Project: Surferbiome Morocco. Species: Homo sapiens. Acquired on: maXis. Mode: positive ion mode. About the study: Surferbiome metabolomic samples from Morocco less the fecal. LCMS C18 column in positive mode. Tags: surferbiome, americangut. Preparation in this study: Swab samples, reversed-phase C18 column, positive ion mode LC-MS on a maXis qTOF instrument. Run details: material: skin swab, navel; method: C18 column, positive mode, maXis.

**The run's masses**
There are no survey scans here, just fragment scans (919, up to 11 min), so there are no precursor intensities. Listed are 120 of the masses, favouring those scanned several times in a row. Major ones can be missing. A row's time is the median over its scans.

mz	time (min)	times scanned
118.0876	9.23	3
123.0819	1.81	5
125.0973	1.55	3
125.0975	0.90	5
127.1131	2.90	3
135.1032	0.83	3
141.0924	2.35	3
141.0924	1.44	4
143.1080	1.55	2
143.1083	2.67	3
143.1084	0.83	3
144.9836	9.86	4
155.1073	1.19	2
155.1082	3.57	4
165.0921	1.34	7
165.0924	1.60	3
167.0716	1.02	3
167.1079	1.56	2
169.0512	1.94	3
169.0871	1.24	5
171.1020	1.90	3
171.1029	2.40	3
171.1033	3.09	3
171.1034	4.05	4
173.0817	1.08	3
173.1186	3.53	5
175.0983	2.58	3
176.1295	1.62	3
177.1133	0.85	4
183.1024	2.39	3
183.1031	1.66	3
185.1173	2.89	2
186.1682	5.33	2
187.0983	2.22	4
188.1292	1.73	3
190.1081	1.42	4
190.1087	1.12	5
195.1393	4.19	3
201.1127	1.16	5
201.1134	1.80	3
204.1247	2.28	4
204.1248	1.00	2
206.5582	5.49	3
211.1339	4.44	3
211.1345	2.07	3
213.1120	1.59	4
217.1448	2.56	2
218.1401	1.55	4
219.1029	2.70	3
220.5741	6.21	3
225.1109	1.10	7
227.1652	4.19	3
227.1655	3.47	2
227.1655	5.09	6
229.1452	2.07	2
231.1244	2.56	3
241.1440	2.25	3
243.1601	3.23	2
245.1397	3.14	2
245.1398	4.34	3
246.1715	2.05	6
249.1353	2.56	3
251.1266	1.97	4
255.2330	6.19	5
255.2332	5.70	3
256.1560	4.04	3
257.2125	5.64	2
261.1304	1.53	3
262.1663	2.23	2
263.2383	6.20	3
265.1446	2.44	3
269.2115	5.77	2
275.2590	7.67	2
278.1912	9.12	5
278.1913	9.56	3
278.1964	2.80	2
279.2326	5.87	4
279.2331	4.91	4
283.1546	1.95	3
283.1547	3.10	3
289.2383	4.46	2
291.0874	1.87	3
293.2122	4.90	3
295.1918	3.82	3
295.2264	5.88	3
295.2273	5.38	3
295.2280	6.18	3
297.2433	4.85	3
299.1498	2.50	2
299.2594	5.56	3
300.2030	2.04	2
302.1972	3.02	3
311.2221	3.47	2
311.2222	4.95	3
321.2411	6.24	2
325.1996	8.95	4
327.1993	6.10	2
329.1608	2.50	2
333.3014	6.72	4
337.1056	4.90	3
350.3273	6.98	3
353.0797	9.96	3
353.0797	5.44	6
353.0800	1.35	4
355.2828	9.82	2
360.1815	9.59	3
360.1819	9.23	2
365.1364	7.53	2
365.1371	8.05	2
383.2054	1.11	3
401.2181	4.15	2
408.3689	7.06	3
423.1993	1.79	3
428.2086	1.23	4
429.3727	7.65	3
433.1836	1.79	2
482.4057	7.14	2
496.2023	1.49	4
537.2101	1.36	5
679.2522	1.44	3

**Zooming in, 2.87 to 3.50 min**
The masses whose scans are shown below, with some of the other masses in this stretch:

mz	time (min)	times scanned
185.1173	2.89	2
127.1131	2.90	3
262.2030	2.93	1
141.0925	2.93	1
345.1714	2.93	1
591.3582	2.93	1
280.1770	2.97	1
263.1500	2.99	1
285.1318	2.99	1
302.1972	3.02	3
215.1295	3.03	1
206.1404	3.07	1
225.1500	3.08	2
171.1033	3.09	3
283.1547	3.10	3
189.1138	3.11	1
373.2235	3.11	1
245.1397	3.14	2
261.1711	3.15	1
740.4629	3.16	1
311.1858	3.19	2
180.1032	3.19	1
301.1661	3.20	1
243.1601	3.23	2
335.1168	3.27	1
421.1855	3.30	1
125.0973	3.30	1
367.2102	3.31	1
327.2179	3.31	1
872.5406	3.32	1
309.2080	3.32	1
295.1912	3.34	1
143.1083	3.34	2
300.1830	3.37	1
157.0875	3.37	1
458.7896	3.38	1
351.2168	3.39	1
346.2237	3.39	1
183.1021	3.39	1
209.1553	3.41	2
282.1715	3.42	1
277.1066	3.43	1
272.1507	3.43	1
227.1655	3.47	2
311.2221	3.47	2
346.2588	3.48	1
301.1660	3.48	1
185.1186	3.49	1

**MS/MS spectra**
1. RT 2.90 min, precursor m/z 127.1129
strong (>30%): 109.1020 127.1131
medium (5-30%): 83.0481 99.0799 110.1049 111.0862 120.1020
Ion C8H15O+, likely [M+H]+ of C8H14O; structure open. This scan alone may not settle the call. (p = 0.79).
Fragment ions:
- m/z 99.0799 C6H11O+ (C2H4 lost)
- m/z 109.1020 C8H13+ (H2O lost)
- m/z 127.1131 C8H15O+ (precursor)

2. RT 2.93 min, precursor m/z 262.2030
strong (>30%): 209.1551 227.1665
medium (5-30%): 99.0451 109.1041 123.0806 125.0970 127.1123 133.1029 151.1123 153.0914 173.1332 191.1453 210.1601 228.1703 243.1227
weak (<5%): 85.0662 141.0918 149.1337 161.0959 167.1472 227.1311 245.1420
Ion C13H28NO4+, likely [M+NH4]+ of C13H24O4; structure open. (p = 0.96).
Fragment ions:
- m/z 99.0451 C5H7O2+
- m/z 123.0806 C8H11O+
- m/z 125.0970 C8H13O+
- m/z 127.1123 C8H15O+
- m/z 133.1029 C10H13+
- m/z 149.1337 C11H17+
- m/z 151.1123 C10H15O+
- m/z 173.1332 C13H17+
- m/z 191.1453 C13H19O+
- m/z 209.1551 C13H21O2+ (2 H2O + NH3 lost)
- m/z 227.1665 C13H23O3+ (H2O + NH3 lost)

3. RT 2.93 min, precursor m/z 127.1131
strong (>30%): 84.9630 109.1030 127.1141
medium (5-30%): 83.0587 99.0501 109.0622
Composition C8H15O+; not identified further. (p = 0.99).
Fragment ions:
- m/z 109.1030 C8H13+ (H2O lost)
- m/z 127.1141 C8H15O+ (precursor)

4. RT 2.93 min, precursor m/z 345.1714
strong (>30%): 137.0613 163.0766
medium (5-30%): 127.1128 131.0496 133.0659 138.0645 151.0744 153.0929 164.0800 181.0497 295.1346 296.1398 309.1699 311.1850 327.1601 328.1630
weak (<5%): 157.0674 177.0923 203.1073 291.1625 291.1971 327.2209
Composition C20H25O5+; not identified further. (p = 1.00). Likely class: Dibenzylbutane lignans.
Fragment ions:
- m/z 127.1128 C8H15O+
- m/z 131.0496 C9H7O+
- m/z 133.0659 C9H9O+
- m/z 137.0613 C8H9O2+
- m/z 153.0929 C9H13O2+
- m/z 157.0674 C11H9O+
- m/z 163.0766 C10H11O2+
- m/z 177.0923 C11H13O2+
- m/z 181.0497 C9H9O4+
- m/z 203.1073 C13H15O2+
- m/z 291.1625 C17H23O4+ (C3H2O lost)
- m/z 295.1346 C19H19O3+
- m/z 327.1601 C20H23O4+ (H2O lost)

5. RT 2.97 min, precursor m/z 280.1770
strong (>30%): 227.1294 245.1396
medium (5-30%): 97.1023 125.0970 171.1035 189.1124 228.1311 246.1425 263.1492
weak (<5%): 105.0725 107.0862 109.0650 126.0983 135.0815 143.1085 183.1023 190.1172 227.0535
Level 3: C12H22O6 | [M+NH4]+ | MG 9:1;O2 or isomer. Class: monoacylglycerol.
Fragment ions:
- m/z 107.0862 C8H11+
- m/z 125.0970 C8H13O+
- m/z 135.0815 C9H11O+
- m/z 171.1035 C9H15O3+
- m/z 227.1294 C12H19O4+ (2 H2O + NH3 lost)
- m/z 245.1396 C12H21O5+ (H2O + NH3 lost)

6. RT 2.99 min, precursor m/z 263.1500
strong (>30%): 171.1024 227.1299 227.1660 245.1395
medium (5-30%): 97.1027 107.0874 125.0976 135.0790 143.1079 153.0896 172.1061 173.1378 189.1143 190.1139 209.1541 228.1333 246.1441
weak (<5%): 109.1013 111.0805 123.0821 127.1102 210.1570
Comes out with scan 5, and together they fit one molecule, C12H22O6, as [M+NH4]+ there and [M+H]+ here. So this ion is probably C12H23O6+.
Fragment ions:
- m/z 97.1027 C7H13+
- m/z 107.0874 C8H11+
- m/z 109.1013 C8H13+
- m/z 111.0805 C7H11O+
- m/z 123.0821 C8H11O+
- m/z 125.0976 C8H13O+
- m/z 143.1079 C8H15O2+
- m/z 171.1024 C9H15O3+ (C3H8O3 lost)
- m/z 189.1143 C9H17O4+ (C3H6O2 lost)
- m/z 227.1299 C12H19O4+ (2 H2O lost)
- m/z 245.1395 C12H21O5+ (H2O lost)

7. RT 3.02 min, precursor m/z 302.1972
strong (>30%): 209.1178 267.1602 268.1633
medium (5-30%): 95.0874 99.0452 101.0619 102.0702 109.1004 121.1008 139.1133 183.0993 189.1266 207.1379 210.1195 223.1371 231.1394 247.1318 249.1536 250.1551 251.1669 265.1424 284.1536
Ion C15H28NO5+, likely [M+NH4]+ of C15H24O5; structure open. (p = 0.93).
Fragment ions:
- m/z 95.0874 C7H11+
- m/z 99.0452 C5H7O2+
- m/z 101.0619 C5H9O2+
- m/z 121.1008 C9H13+
- m/z 139.1133 C9H15O+
- m/z 207.1379 C13H19O2+
- m/z 209.1178 C12H17O3+
- m/z 223.1371 C13H19O3+
- m/z 231.1394 C15H19O2+
- m/z 267.1602 C15H23O4+ (H2O + NH3 lost)

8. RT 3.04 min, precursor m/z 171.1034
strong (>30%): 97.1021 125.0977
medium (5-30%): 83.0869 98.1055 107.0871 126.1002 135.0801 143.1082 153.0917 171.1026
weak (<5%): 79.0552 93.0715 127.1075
Composition C9H15O3+; not identified further. May be an in-source fragment. (p = 0.98).
Fragment ions:
- m/z 83.0869 C6H11+ (C3H4O3 lost)
- m/z 93.0715 C7H9+ (C2H6O3 lost)
- m/z 97.1021 C7H13+ (C2H2O3 lost)
- m/z 107.0871 C8H11+ (CH2O2 + H2O lost)
- m/z 125.0977 C8H13O+ (CH2O2 lost)
- m/z 135.0801 C9H11O+ (2 H2O lost)
- m/z 143.1082 C8H15O2+ (CO lost)
- m/z 153.0917 C9H13O2+ (H2O lost)
- m/z 171.1026 C9H15O3+ (precursor)

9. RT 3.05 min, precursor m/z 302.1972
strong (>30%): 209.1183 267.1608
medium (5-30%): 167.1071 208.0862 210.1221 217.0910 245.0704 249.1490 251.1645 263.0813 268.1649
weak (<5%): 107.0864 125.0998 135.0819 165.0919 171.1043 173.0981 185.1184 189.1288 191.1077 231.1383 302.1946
Ion C15H28NO5+, likely [M+NH4]+ of C15H24O5; structure open. (p = 0.95).
Fragment ions:
- m/z 107.0864 C8H11+
- m/z 135.0819 C9H11O+
- m/z 165.0919 C10H13O2+
- m/z 167.1071 C10H15O2+
- m/z 189.1288 C13H17O+
- m/z 191.1077 C12H15O2+
- m/z 209.1183 C12H17O3+
- m/z 231.1383 C15H19O2+
- m/z 249.1490 C15H21O3+ (2 H2O + NH3 lost)
- m/z 267.1608 C15H23O4+ (H2O + NH3 lost)

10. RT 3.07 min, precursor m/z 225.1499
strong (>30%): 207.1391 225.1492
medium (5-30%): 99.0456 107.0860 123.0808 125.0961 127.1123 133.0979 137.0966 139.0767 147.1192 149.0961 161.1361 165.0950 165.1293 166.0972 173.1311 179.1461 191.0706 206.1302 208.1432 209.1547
Composition C13H21O3+; not identified further. (p = 1.00).
Fragment ions:
- m/z 99.0456 C5H7O2+
- m/z 107.0860 C8H11+
- m/z 123.0808 C8H11O+
- m/z 125.0961 C8H13O+
- m/z 127.1123 C8H15O+ (C5H6O2 lost)
- m/z 137.0966 C9H13O+ (C4H8O2 lost)
- m/z 139.0767 C8H11O2+ (C5H10O lost)
- m/z 147.1192 C11H15+ (C2H6O3 lost)
- m/z 149.0961 C10H13O+ (C3H8O2 lost)
- m/z 165.1293 C11H17O+ (C2H4O2 lost)
- m/z 179.1461 C12H19O+ (CH2O2 lost)
- m/z 207.1391 C13H19O2+ (H2O lost)
- m/z 225.1492 C13H21O3+ (precursor)

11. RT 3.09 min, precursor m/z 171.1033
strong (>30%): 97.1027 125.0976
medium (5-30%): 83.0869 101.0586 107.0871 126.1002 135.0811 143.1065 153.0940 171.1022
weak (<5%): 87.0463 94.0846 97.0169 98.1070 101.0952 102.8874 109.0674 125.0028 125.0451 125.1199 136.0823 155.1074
Composition C9H15O3+; not identified further. May be an in-source fragment. (p = 0.98).
Fragment ions:
- m/z 83.0869 C6H11+ (C3H4O3 lost)
- m/z 97.1027 C7H13+ (C2H2O3 lost)
- m/z 107.0871 C8H11+ (CH2O2 + H2O lost)
- m/z 125.0976 C8H13O+ (CH2O2 lost)
- m/z 135.0811 C9H11O+ (2 H2O lost)
- m/z 143.1065 C8H15O2+ (CO lost)
- m/z 153.0940 C9H13O2+ (H2O lost)
- m/z 171.1022 C9H15O3+ (precursor)

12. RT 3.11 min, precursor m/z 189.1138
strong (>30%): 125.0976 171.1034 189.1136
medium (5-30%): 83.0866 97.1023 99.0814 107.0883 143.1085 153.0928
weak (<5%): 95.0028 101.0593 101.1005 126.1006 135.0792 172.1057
Neutral formula C9H16O4 ([M+H]+); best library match Azelaic acid, SMILES O=C(O)CCCCCCCC(=O)O. (Lipids and lipid-like molecules / Fatty Acyls).
Fragment ions:
- m/z 83.0866 C6H11+
- m/z 97.1023 C7H13+ (C2H4O4 lost)
- m/z 125.0976 C8H13O+ (CH2O2 + H2O lost)
- m/z 143.1085 C8H15O2+ (CH2O2 lost)
- m/z 153.0928 C9H13O2+ (2 H2O lost)
- m/z 171.1034 C9H15O3+ (H2O lost)
- m/z 189.1136 C9H17O4+ (precursor)

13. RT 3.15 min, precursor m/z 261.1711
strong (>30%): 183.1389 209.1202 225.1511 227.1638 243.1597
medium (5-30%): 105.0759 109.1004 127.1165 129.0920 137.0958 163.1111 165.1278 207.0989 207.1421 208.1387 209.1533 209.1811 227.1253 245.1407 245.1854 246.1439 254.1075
Best ion formula, uncertain: C13H25O5+. (p = 0.54).
Fragment ions:
- m/z 109.1004 C8H13+
- m/z 129.0920 C7H13O2+
- m/z 137.0958 C9H13O+
- m/z 165.1278 C11H17O+
- m/z 183.1389 C11H19O2+ (C2H6O3 lost)
- m/z 209.1202 C12H17O3+
- m/z 225.1511 C13H21O3+ (2 H2O lost)
- m/z 243.1597 C13H23O4+ (H2O lost)
- m/z 245.1407 C12H21O5+ (CH4 lost)

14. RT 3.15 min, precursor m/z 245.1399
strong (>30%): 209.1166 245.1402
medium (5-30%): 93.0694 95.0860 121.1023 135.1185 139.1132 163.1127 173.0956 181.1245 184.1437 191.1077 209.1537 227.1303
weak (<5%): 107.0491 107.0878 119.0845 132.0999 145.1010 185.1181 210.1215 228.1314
Composition C12H21O5+; not identified further. (p = 0.93).
Fragment ions:
- m/z 93.0694 C7H9+
- m/z 95.0860 C7H11+
- m/z 107.0491 C7H7O+
- m/z 107.0878 C8H11+
- m/z 121.1023 C9H13+
- m/z 135.1185 C10H15+
- m/z 139.1132 C9H15O+
- m/z 145.1010 C11H13+
- m/z 163.1127 C11H15O+
- m/z 181.1245 C11H17O2+ (CH2O2 + H2O lost)
- m/z 185.1181 C10H17O3+ (C2H4O2 lost)
- m/z 191.1077 C12H15O2+ (3 H2O lost)
- m/z 227.1303 C12H19O4+ (H2O lost)
- m/z 245.1402 C12H21O5+ (precursor)

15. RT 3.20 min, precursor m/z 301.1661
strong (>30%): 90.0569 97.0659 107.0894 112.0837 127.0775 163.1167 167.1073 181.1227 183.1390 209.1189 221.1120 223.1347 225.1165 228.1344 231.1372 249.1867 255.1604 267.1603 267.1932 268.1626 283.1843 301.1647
Losses from the precursor: CH2O2 to 255.1604. Fragments with one fitting formula: 90.0569 C3H8NO2+. No confident formula. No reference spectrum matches.

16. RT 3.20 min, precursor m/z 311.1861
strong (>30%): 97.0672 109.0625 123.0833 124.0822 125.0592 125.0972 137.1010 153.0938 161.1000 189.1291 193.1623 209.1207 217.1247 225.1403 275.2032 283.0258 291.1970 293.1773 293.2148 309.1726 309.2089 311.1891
Best ion formula, uncertain: C17H27O5+. The call may need more than this one scan.

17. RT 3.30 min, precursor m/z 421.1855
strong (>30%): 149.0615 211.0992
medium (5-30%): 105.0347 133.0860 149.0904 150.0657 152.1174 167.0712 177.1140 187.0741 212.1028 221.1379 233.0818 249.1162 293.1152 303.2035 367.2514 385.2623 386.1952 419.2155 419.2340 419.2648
Composition C22H29O8+; not identified further. (p = 1.00). Likely class: Benzene and substituted derivatives.
Fragment ions:
- m/z 105.0347 C7H5O+
- m/z 133.0860 C6H13O3+
- m/z 149.0615 C9H9O2+
- m/z 167.0712 C9H11O3+
- m/z 177.1140 C8H17O4+
- m/z 211.0992 C11H15O4+
- m/z 221.1379 C10H21O5+
- m/z 233.0818 C13H13O4+
- m/z 249.1162 C14H17O4+

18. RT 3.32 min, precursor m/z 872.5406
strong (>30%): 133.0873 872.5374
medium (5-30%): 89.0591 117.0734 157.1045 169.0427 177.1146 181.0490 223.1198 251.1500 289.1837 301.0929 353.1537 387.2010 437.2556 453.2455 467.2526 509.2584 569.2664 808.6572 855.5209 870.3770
Losses from the precursor: NH3 to 855.5209. Fragments with one fitting formula: 89.0591 C4H9O2+. No confident formula. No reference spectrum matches.

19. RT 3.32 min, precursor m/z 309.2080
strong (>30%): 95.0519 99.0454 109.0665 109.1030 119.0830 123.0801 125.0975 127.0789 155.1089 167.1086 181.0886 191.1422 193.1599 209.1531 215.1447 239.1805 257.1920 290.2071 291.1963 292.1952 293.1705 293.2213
Best ion formula, uncertain: C18H29O4+.

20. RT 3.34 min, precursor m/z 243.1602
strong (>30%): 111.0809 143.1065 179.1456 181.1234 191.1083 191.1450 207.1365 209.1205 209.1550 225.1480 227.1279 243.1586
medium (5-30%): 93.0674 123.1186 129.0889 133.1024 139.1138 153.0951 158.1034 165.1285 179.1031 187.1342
Best ion formula, uncertain: C13H23O4+.

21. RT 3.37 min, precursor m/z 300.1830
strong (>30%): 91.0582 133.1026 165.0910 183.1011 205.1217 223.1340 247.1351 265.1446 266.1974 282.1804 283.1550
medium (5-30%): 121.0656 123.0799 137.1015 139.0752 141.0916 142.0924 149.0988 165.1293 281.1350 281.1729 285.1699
Best ion formula, uncertain: C15H26NO5+. (p = 0.81).
Fragment ions:
- m/z 121.0656 C8H9O+
- m/z 123.0799 C8H11O+
- m/z 133.1026 C10H13+
- m/z 139.0752 C8H11O2+
- m/z 141.0916 C8H13O2+
- m/z 149.0988 C10H13O+
- m/z 165.0910 C10H13O2+
- m/z 165.1293 C11H17O+
- m/z 223.1340 C13H19O3+ (C2H7NO2 lost)
- m/z 247.1351 C15H19O3+ (2 H2O + NH3 lost)
- m/z 265.1446 C15H21O4+ (H2O + NH3 lost)
- m/z 283.1550 C15H23O5+ (NH3 lost)

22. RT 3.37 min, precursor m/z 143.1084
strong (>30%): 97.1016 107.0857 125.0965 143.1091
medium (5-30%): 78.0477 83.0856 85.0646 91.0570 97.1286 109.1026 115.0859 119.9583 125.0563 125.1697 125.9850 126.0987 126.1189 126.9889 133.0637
Ion C8H15O2+, likely [M+H]+ of C8H14O2; structure open. (p = 0.94).
Possible structures for C8H14O2 [M+H]+ (probability):
- 0.04 CCCC1CCCC(=O)O1
- 0.04 gamma-Octanolactone, CCCCC1CCC(=O)O1
- 0.03 4-hydroxy-6-methylhept-3-en-2-one, CC(=O)C=C(O)CC(C)C
- 0.89 something else
Fragment ions:
- m/z 83.0856 C6H11+ (C2H4O2 lost)
- m/z 85.0646 C5H9O+ (C3H6O lost)
- m/z 97.1016 C7H13+ (CH2O2 lost)
- m/z 107.0857 C8H11+ (2 H2O lost)
- m/z 125.0965 C8H13O+ (H2O lost)
- m/z 143.1091 C8H15O2+ (precursor)

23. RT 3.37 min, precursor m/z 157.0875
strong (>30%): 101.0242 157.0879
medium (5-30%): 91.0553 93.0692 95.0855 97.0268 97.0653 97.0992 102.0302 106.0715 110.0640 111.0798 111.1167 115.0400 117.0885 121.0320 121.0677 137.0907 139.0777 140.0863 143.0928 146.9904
Composition C8H13O3+; not identified further. (p = 0.95).
Fragment ions:
- m/z 91.0553 C7H7+
- m/z 93.0692 C7H9+ (CH2O2 + H2O lost)
- m/z 95.0855 C7H11+ (CH2O3 lost)
- m/z 97.0653 C6H9O+ (C2H4O2 lost)
- m/z 101.0242 C4H5O3+ (C4H8 lost)
- m/z 111.0798 C7H11O+ (CH2O2 lost)
- m/z 115.0400 C5H7O3+ (C3H6 lost)
- m/z 139.0777 C8H11O2+ (H2O lost)
- m/z 157.0879 C8H13O3+ (precursor)

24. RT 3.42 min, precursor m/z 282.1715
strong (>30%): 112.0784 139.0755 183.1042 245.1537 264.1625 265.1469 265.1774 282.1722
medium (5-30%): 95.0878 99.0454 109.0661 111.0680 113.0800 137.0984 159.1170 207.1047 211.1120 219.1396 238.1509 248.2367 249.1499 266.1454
Composition C15H24NO4+; not identified further. (p = 0.94).
Fragment ions:
- m/z 95.0878 C7H11+
- m/z 99.0454 C5H7O2+
- m/z 109.0661 C7H9O+
- m/z 137.0984 C9H13O+
- m/z 139.0755 C8H11O2+
- m/z 159.1170 C12H15+
- m/z 183.1042 C10H15O3+ (C5H9NO lost)
- m/z 207.1047 C12H15O3+ (C3H9NO lost)
- m/z 211.1120 C15H15O+
- m/z 219.1396 C14H19O2+ (CH5NO2 lost)
- m/z 264.1625 C15H22NO3+ (H2O lost)
- m/z 265.1469 C15H21O4+ (NH3 lost)
- m/z 282.1722 C15H24NO4+ (precursor)

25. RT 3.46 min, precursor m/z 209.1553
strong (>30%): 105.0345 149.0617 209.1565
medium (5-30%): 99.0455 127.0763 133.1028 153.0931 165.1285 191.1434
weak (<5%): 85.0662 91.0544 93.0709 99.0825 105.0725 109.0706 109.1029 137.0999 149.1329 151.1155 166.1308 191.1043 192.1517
Ion C13H21O2+, likely [M+H]+ of C13H20O2; structure open.

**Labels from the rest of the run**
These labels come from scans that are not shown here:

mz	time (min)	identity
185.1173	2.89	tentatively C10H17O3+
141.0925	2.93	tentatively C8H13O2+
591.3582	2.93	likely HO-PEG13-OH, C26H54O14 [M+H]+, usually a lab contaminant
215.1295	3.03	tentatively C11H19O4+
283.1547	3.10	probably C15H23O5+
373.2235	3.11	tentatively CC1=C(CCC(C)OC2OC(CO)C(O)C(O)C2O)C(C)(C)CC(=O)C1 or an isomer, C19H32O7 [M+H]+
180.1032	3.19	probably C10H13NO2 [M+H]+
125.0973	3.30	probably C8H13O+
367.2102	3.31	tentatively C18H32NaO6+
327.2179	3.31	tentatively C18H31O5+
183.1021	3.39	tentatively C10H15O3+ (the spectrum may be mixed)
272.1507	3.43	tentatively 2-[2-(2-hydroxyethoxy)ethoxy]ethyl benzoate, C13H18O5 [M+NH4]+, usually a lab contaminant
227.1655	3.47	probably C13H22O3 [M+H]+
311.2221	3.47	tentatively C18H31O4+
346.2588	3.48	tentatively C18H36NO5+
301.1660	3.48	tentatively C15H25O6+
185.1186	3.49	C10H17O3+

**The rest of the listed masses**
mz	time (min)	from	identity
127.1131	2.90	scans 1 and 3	probably C8H14O [M+H]+
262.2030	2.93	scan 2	probably C13H24O4 [M+NH4]+
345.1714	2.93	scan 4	C20H25O5+
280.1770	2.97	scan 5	tentatively MG 9:1;O2 or an isomer, C12H22O6 [M+NH4]+
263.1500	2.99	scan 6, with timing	probably [M+H]+ of the molecule that gives 280.1770 (tentatively MG 9:1;O2 or an isomer)
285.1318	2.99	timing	probably [M+Na]+ of the molecule that gives 280.1770 (tentatively MG 9:1;O2 or an isomer)
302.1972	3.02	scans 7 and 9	probably C15H24O5 [M+NH4]+
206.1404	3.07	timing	probably [M+NH4]+ of the molecule that gives 189.1138 (putatively Azelaic acid)
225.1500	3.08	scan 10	C13H21O3+
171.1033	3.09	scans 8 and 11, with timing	probably [M+H-H2O]+ of the molecule that gives 189.1138 (putatively Azelaic acid)
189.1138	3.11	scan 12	putatively Azelaic acid, C9H16O4 [M+H]+
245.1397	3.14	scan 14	C12H21O5+
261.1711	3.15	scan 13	tentatively C13H25O5+
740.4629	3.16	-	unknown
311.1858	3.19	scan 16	tentatively C17H27O5+
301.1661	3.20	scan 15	unknown
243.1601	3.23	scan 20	tentatively C13H23O4+
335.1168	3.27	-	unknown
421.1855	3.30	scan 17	C22H29O8+
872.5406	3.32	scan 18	unknown
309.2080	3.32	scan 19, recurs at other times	tentatively C18H29O4+ (perhaps background, or a peak's tail)
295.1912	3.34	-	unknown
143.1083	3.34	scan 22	probably C8H14O2 [M+H]+
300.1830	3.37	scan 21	tentatively C15H26NO5+
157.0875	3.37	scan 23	C8H13O3+
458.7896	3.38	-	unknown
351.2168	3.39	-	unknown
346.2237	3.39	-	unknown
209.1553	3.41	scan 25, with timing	probably [M+H-H2O]+ of the molecule that gives 227.1655 (C13H22O3)
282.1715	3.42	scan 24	C15H24NO4+
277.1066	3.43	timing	probably [M+Na]+ of the molecule that gives 272.1507 (tentatively 2-[2-(2-hydroxyethoxy)ethoxy]ethyl benzoate), usually a lab contaminant

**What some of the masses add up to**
- At 2.97 min, 3 masses probably come from one molecule, tentatively MG 9:1;O2 or an isomer (C12H22O6): 280.1770 [M+NH4]+, 263.1500 [M+H]+ and 285.1318 [M+Na]+.
- At 3.11 min, 3 masses probably come from one molecule, putatively Azelaic acid (C9H16O4): 189.1138 [M+H]+, 206.1404 [M+NH4]+ and 171.1033 [M+H-H2O]+.
- At 3.43 min, 2 masses probably come from one molecule, tentatively 2-[2-(2-hydroxyethoxy)ethoxy]ethyl benzoate (C13H18O5), usually a lab contaminant: 272.1507 [M+NH4]+ and 277.1066 [M+Na]+.
- At 3.47 min, 2 masses probably come from one molecule, C13H22O3: 227.1655 [M+H]+ and 209.1553 [M+H-H2O]+.